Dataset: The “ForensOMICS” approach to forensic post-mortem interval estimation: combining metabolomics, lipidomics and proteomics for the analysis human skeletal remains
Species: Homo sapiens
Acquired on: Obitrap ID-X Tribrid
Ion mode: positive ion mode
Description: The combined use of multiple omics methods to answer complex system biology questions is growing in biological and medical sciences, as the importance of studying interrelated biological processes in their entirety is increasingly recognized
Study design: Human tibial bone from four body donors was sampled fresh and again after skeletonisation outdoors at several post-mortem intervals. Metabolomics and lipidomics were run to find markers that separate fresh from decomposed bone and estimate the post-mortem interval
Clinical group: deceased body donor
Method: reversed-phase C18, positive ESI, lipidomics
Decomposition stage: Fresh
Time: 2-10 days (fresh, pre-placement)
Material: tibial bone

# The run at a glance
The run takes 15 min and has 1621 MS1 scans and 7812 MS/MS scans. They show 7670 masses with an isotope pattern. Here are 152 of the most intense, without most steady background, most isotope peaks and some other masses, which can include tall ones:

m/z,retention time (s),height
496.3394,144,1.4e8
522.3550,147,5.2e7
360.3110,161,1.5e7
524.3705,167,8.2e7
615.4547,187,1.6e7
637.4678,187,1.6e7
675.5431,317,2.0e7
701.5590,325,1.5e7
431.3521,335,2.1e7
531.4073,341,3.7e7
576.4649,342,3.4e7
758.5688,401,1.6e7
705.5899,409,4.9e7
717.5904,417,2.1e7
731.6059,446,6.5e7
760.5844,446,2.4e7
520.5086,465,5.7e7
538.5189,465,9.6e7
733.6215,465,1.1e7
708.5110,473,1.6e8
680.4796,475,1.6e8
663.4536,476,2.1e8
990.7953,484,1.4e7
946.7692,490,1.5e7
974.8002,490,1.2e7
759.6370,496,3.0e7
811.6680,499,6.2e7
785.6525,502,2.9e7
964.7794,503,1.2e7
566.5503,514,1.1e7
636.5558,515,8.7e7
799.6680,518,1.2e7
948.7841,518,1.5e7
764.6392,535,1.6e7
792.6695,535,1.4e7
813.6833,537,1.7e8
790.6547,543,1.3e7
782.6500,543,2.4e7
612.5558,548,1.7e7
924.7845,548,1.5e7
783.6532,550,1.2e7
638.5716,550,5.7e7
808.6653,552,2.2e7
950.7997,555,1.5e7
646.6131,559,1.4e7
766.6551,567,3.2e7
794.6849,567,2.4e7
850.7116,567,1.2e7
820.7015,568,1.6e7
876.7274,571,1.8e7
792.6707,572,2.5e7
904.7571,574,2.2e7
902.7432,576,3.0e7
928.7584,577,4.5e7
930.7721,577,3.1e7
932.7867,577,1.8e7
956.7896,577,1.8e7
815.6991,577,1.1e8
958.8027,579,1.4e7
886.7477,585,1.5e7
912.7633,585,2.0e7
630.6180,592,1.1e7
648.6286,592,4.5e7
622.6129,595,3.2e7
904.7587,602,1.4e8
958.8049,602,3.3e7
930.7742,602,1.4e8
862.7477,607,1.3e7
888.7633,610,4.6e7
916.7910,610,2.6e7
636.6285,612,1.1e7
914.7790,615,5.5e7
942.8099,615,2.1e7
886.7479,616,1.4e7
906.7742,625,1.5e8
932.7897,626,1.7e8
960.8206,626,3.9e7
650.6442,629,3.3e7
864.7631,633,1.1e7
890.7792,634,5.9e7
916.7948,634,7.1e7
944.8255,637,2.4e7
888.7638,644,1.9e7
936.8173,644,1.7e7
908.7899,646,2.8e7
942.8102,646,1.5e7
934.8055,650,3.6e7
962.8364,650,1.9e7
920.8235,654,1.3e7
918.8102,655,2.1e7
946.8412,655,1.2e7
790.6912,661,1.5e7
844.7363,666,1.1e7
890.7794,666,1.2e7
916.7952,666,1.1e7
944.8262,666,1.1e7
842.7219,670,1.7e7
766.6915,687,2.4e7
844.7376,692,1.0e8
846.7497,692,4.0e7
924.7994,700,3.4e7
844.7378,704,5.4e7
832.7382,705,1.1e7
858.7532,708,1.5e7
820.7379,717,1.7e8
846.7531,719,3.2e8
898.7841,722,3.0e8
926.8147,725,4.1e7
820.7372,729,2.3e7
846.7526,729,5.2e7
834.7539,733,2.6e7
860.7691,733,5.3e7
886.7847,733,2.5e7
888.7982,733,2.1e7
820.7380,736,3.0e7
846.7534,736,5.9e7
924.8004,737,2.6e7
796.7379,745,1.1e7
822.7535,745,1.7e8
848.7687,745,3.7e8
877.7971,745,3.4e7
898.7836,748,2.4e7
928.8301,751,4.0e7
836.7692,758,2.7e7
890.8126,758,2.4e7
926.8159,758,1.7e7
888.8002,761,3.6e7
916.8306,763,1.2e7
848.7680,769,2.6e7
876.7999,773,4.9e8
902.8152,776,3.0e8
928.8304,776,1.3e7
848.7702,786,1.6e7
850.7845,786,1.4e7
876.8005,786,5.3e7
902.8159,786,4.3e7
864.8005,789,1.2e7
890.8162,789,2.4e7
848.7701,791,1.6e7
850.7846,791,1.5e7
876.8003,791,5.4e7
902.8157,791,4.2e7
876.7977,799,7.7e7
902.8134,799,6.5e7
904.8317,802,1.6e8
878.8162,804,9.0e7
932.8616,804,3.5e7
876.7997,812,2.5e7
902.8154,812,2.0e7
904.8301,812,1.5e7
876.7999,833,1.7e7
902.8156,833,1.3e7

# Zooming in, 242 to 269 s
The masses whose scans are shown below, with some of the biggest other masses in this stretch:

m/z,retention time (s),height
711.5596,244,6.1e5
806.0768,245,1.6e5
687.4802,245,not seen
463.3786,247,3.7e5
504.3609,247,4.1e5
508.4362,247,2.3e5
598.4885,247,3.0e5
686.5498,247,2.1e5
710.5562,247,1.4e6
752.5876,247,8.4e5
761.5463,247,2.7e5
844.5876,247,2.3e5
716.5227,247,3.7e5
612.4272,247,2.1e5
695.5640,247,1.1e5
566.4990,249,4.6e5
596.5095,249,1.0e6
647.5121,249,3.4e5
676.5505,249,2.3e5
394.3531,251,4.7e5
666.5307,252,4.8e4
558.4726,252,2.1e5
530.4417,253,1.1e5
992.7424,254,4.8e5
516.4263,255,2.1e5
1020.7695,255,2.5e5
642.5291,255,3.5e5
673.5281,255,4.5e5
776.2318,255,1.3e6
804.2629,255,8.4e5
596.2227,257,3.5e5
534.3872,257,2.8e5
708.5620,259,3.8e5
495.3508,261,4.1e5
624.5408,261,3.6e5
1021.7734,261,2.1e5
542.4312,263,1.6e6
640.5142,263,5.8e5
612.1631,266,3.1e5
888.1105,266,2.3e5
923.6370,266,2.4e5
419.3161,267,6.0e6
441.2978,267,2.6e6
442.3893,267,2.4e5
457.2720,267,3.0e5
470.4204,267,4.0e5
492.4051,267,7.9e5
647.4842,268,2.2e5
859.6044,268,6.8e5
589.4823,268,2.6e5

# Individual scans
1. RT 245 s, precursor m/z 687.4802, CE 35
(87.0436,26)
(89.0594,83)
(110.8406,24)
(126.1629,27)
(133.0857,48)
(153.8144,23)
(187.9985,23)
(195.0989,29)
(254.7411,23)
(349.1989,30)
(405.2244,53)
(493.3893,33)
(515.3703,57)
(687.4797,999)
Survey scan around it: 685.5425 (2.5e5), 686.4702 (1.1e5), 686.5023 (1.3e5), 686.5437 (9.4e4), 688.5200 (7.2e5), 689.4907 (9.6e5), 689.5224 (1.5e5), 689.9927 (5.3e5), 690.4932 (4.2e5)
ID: Ion formula probably C39H68NaO8+. Another ion of the same compound would help confirm this. (p = 0.58).
Peak assignments: m/z 87.0436 C4H7O2+; m/z 195.0989 C9H16NaO3+; m/z 405.2244 C21H34NaO6+; m/z 493.3893 C30H53O5+; m/z 687.4797 C39H68NaO8+ (precursor)

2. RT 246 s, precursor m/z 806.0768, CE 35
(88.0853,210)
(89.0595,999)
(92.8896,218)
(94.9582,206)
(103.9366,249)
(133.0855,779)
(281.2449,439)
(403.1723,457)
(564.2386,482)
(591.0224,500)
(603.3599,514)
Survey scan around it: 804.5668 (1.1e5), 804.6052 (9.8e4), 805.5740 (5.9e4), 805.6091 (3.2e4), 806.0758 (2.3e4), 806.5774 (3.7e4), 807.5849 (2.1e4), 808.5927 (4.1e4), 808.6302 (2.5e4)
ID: Low-mass fragments fit 133.0855 C6H13O3+, 89.0595 C4H9O2+. The spectrum may be mixed.

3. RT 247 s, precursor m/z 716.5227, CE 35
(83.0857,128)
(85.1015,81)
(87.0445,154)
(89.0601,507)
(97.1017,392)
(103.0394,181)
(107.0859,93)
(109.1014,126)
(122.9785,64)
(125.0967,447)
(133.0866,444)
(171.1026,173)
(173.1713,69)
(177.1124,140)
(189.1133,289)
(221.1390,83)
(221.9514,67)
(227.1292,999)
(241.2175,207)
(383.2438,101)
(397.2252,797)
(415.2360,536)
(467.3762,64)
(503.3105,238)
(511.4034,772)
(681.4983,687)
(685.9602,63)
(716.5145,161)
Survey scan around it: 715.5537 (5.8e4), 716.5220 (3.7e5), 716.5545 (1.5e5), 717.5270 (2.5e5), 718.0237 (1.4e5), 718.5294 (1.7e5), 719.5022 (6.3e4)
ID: Low-mass fragments fit 109.1014 C8H13+, 107.0859 C8H11+, 85.1015 C6H13+, 83.0857 C6H11+.

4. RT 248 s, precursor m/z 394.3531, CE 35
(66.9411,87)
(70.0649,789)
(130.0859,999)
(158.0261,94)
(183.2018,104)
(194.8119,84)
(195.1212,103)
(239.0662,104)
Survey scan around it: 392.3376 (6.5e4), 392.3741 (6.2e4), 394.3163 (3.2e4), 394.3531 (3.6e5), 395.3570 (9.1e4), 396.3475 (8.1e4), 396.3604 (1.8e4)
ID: Low-mass fragments fit 130.0859 C6H12NO2+, 70.0649 C4H8N+.

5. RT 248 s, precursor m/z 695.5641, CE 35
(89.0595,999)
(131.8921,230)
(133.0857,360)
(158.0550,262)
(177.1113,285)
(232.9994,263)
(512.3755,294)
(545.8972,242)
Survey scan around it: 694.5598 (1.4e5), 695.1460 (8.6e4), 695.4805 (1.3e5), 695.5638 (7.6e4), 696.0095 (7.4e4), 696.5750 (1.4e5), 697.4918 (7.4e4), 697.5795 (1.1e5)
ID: Low-mass fragments fit 133.0857 C6H13O3+, 89.0595 C4H9O2+. The spectrum may be mixed.

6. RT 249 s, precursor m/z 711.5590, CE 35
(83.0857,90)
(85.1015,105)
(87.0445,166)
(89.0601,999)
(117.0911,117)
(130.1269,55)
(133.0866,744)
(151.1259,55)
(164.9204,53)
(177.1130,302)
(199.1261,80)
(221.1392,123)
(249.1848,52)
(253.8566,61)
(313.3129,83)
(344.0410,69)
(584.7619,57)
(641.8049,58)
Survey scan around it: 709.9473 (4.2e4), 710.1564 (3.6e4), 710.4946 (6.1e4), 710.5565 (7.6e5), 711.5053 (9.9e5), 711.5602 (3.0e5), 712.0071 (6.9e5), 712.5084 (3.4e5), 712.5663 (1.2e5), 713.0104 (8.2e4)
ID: Ion formula probably C41H76NO8+. The selected precursor is its M+1 isotope peak. (p = 0.70) The spectrum may be mixed.

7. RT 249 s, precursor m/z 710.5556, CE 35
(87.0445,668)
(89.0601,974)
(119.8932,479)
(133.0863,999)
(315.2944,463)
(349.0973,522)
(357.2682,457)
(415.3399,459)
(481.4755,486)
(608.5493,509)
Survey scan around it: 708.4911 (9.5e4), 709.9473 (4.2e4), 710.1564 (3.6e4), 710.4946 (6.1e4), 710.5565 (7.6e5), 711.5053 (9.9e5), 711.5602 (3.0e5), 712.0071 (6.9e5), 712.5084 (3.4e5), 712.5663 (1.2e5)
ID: Ion formula probably C41H76NO8+. (p = 0.74).
Peak assignments: m/z 87.0445 C4H7O2+; m/z 415.3399 C24H47O5+; m/z 481.4755 C35H61+

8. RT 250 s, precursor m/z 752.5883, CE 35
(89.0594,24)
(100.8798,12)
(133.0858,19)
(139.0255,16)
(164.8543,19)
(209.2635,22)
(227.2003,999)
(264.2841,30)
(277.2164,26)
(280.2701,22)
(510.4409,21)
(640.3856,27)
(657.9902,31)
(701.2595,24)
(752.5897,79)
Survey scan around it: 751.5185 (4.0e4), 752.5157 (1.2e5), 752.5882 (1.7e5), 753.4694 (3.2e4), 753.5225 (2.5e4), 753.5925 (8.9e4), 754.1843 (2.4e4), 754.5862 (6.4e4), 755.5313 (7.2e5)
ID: Likely CCCCCCCCCCCC(=O)OCCOCCOCCOCCOCCOCCOCCOCCOC(=O)CCCCCCCCCCC or a close isomer (C40H78O11, [M+NH4]+). (p = 0.74). Likely class: Glycerolipids. A better scan would help confirm this.
Peak assignments: m/z 227.2003 C14H27O2+; m/z 752.5897 C40H82NO11+ (precursor)

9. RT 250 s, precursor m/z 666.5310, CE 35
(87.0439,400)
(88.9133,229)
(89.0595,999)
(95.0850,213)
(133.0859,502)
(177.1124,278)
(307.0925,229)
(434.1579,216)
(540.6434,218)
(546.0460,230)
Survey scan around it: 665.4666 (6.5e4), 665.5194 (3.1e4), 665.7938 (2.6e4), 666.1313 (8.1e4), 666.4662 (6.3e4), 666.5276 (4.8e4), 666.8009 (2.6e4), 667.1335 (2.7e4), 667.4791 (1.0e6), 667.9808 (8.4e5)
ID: Ion formula probably C39H72NO7+. A better scan would help confirm this. (p = 0.68) The spectrum may be mixed.
Peak assignments: m/z 87.0439 C4H7O2+; m/z 95.0850 C7H11+

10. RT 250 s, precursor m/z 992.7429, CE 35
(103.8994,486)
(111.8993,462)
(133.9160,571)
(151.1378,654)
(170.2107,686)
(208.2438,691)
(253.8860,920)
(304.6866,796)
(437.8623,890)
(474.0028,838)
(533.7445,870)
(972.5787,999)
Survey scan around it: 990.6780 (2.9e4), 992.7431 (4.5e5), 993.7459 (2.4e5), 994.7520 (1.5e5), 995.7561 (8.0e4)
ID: Ion formula probably C57H102NO12+. A better scan would help confirm this. Some main peaks are unassigned, so the spectrum may be mixed.

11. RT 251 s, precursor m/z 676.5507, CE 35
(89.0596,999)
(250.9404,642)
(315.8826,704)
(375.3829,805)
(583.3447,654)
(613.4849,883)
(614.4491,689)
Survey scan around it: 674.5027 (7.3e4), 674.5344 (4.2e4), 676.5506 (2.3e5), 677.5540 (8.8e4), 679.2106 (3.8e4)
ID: Ion formula probably C41H74NO6+. A better scan would help confirm this. Some main peaks are unassigned, so the spectrum may be mixed.

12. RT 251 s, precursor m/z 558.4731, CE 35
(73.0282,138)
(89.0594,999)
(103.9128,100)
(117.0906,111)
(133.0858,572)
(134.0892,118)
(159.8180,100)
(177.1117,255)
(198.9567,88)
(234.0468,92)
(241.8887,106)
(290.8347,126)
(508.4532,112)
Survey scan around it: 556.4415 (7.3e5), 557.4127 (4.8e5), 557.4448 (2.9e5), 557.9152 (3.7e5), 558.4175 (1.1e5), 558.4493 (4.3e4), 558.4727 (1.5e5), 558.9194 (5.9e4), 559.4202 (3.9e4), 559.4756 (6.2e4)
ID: Low-mass fragments fit 133.0858 C6H13O3+, 117.0906 C6H13O2+, 89.0594 C4H9O2+, 73.0282 C3H5O2+. The spectrum may be mixed.

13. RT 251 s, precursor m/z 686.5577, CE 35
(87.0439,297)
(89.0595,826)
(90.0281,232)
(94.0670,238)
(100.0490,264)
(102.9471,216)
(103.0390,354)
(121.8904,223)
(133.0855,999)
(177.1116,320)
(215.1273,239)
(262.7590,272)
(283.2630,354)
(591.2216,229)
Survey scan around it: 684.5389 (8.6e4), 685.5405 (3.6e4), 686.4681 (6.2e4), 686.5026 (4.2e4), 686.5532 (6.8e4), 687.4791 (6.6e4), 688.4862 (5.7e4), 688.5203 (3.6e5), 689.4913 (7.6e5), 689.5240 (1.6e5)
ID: Low-mass fragments fit 133.0855 C6H13O3+, 103.0390 C4H7O3+, 89.0595 C4H9O2+, 87.0439 C4H7O2+. Formula candidates: C39H76NO8+ 0.17. The spectrum may be mixed.

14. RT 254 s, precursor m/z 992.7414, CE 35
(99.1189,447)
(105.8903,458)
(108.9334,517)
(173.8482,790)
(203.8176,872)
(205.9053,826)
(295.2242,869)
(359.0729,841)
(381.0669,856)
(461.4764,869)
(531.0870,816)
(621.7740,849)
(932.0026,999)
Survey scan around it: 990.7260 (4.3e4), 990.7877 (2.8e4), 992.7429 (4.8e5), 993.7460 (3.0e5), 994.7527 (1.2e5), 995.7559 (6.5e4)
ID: Ion formula probably C57H102NO12+. A better scan would help confirm this. Some main peaks are unassigned, so the spectrum may be mixed.

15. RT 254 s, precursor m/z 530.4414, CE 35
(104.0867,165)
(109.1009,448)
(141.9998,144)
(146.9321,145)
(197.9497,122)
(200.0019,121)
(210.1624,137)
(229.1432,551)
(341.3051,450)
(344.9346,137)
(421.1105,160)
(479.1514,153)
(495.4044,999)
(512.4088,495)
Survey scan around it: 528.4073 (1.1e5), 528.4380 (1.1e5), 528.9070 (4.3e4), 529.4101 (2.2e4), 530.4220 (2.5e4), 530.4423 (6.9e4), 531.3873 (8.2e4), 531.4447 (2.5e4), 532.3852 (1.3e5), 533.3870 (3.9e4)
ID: Ion formula probably C30H60NO6+. (p = 0.56).
Peak assignments: m/z 109.1009 C8H13+; m/z 229.1432 C12H21O4+; m/z 341.3051 C21H41O3+; m/z 495.4044 C30H55O5+

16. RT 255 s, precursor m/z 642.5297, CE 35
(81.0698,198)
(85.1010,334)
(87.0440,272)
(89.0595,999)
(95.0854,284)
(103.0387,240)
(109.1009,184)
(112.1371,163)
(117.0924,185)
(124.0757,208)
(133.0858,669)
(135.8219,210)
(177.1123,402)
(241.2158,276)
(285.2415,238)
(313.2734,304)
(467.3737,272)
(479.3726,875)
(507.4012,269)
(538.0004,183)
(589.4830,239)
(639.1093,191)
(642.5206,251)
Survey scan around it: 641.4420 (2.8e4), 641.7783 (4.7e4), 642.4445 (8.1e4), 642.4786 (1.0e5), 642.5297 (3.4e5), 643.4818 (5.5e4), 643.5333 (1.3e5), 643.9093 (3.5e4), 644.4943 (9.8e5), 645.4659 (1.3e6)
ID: Ion formula C37H72NO7+; adduct and structure open. (p = 0.91). Likely class: Fatty Acyls.
Peak assignments: m/z 81.0698 C6H9+; m/z 85.1010 C6H13+; m/z 87.0440 C4H7O2+; m/z 95.0854 C7H11+; m/z 103.0387 C4H7O3+; m/z 109.1009 C8H13+; m/z 241.2158 C15H29O2+; m/z 285.2415 C17H33O3+; m/z 313.2734 C19H37O3+; m/z 467.3737 C28H51O5+; m/z 589.4830 C37H65O5+

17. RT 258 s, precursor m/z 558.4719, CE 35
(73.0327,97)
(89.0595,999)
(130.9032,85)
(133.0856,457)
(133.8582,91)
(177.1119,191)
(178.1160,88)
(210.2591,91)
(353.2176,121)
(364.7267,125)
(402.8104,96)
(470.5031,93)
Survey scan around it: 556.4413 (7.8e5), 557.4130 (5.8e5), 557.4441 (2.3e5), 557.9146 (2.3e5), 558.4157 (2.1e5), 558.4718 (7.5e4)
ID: Ion formula probably C30H65NNaO6+. Another ion of the same compound would help confirm this. (p = 0.69) The spectrum may be mixed.

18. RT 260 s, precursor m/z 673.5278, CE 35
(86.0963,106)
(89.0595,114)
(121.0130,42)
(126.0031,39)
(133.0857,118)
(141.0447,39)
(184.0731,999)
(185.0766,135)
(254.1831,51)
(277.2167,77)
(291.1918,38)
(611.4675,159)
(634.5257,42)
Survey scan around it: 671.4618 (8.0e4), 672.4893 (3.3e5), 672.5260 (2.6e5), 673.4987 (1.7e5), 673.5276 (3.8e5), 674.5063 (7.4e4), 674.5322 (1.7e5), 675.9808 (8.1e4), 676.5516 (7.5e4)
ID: Fragments are those of a sphingomyelin. Mass fits SM 32:2;O2, C37H73N2O6P, as [M+H]+.
Peak assignments: m/z 86.0963 C5H12N+; m/z 184.0731 C5H15NO4P+; m/z 611.4675 C35H66NO5P+•

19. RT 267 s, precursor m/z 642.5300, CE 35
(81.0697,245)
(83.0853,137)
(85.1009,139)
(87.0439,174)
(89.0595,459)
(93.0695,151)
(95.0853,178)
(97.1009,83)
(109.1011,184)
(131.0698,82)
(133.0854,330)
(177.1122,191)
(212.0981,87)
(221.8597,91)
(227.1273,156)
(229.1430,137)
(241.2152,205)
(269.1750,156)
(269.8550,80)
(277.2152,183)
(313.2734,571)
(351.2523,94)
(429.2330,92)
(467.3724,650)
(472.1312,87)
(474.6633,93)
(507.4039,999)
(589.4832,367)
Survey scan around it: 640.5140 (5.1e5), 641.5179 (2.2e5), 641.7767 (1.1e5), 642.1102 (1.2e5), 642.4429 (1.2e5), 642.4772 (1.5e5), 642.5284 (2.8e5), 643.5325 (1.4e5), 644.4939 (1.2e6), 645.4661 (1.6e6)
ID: Ion formula probably C37H72NO7+. (p = 0.56) The spectrum may be mixed.
Ranked candidates for C37H68O7 [M+NH4]+: Annomontacin, CCCCCCCCCCCCC(O)C1CCC(C(O)CCCCCCC(O)CCCCCC(O)CC2=CC(C)OC2=O)O1: 4%; Squamoxinone, CCCCCCCCCCCCC(O)C1CCC(C(O)CCCCCC(O)CCCCCCC2CC(CC(C)=O)C(=O)O2)O1: 4%; Rollinecin a, CCCCCCCCCCCCC(O)C1CCC(C(O)CCC(O)CCCCCCCCCC(O)CC2=CC(C)OC2=O)O1: 4%; other: 88%
Peak assignments: m/z 81.0697 C6H9+; m/z 83.0853 C6H11+; m/z 85.1009 C6H13+; m/z 87.0439 C4H7O2+; m/z 93.0695 C7H9+; m/z 95.0853 C7H11+; m/z 97.1009 C7H13+; m/z 109.1011 C8H13+; m/z 131.0698 C6H11O3+; m/z 227.1273 C12H19O4+; m/z 229.1430 C12H21O4+; m/z 241.2152 C15H29O2+; m/z 269.1750 C15H25O4+; m/z 277.2152 C18H29O2+; m/z 313.2734 C19H37O3+; m/z 351.2523 C21H35O4+; m/z 467.3724 C28H51O5+; m/z 589.4832 C37H65O5+

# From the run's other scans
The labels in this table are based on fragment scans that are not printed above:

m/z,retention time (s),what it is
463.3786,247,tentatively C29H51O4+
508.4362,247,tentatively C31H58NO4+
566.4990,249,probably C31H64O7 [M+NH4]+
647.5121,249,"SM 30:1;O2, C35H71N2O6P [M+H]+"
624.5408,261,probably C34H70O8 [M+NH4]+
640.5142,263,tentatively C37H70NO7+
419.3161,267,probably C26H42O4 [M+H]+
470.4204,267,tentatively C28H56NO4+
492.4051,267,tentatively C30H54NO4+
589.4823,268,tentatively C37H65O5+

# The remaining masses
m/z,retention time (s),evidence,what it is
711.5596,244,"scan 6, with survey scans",probably an isotope peak of 710.5562
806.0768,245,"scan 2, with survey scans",probably an isotope peak of 805.5724
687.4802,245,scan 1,"tentatively C39H68NaO8+ (not in the survey scan, so doubtful)"
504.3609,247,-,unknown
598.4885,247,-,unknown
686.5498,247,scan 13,unknown
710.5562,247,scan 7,tentatively C41H76NO8+
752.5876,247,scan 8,"likely CCCCCCCCCCCC(=O)OCCOCCOCCOCCOCCOCCOCCOCCOC(=O)CCCCCCCCCCC or an isomer, C40H78O11 [M+NH4]+, usually a lab contaminant"
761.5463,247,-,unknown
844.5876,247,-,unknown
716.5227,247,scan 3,unknown
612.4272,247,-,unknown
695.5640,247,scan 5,unknown
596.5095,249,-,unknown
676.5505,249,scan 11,tentatively C41H74NO6+ (the spectrum may be mixed)
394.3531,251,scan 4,unknown
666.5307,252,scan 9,tentatively C39H72NO7+ (the spectrum may be mixed)
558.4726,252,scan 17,tentatively C30H65NNaO6+ (the spectrum may be mixed)
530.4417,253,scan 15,tentatively C30H60NO6+
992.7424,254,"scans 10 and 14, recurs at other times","tentatively C57H102NO12+ (the spectrum may be mixed) (perhaps background, or a peak's tail)"
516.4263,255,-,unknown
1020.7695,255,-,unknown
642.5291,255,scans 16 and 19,C37H72NO7+
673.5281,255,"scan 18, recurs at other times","SM 32:2;O2, C37H73N2O6P [M+H]+ (perhaps background, or a peak's tail)"
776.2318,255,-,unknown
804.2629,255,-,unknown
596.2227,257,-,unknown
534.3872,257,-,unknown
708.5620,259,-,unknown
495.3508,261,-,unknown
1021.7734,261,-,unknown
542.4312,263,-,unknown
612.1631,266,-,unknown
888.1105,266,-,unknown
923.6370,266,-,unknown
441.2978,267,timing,probably [M+Na]+ of the molecule that gives 419.3161 (C26H42O4)
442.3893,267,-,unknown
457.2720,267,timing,probably [M+K]+ of the molecule that gives 419.3161 (C26H42O4)
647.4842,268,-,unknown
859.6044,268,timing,probably [2M+Na]+ of the molecule that gives 419.3161 (C26H42O4)

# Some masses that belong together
- At 267 s, 4 masses probably come from one molecule, C26H42O4: 419.3161 [M+H]+, 441.2978 [M+Na]+, 457.2720 [M+K]+ and 859.6044 [2M+Na]+.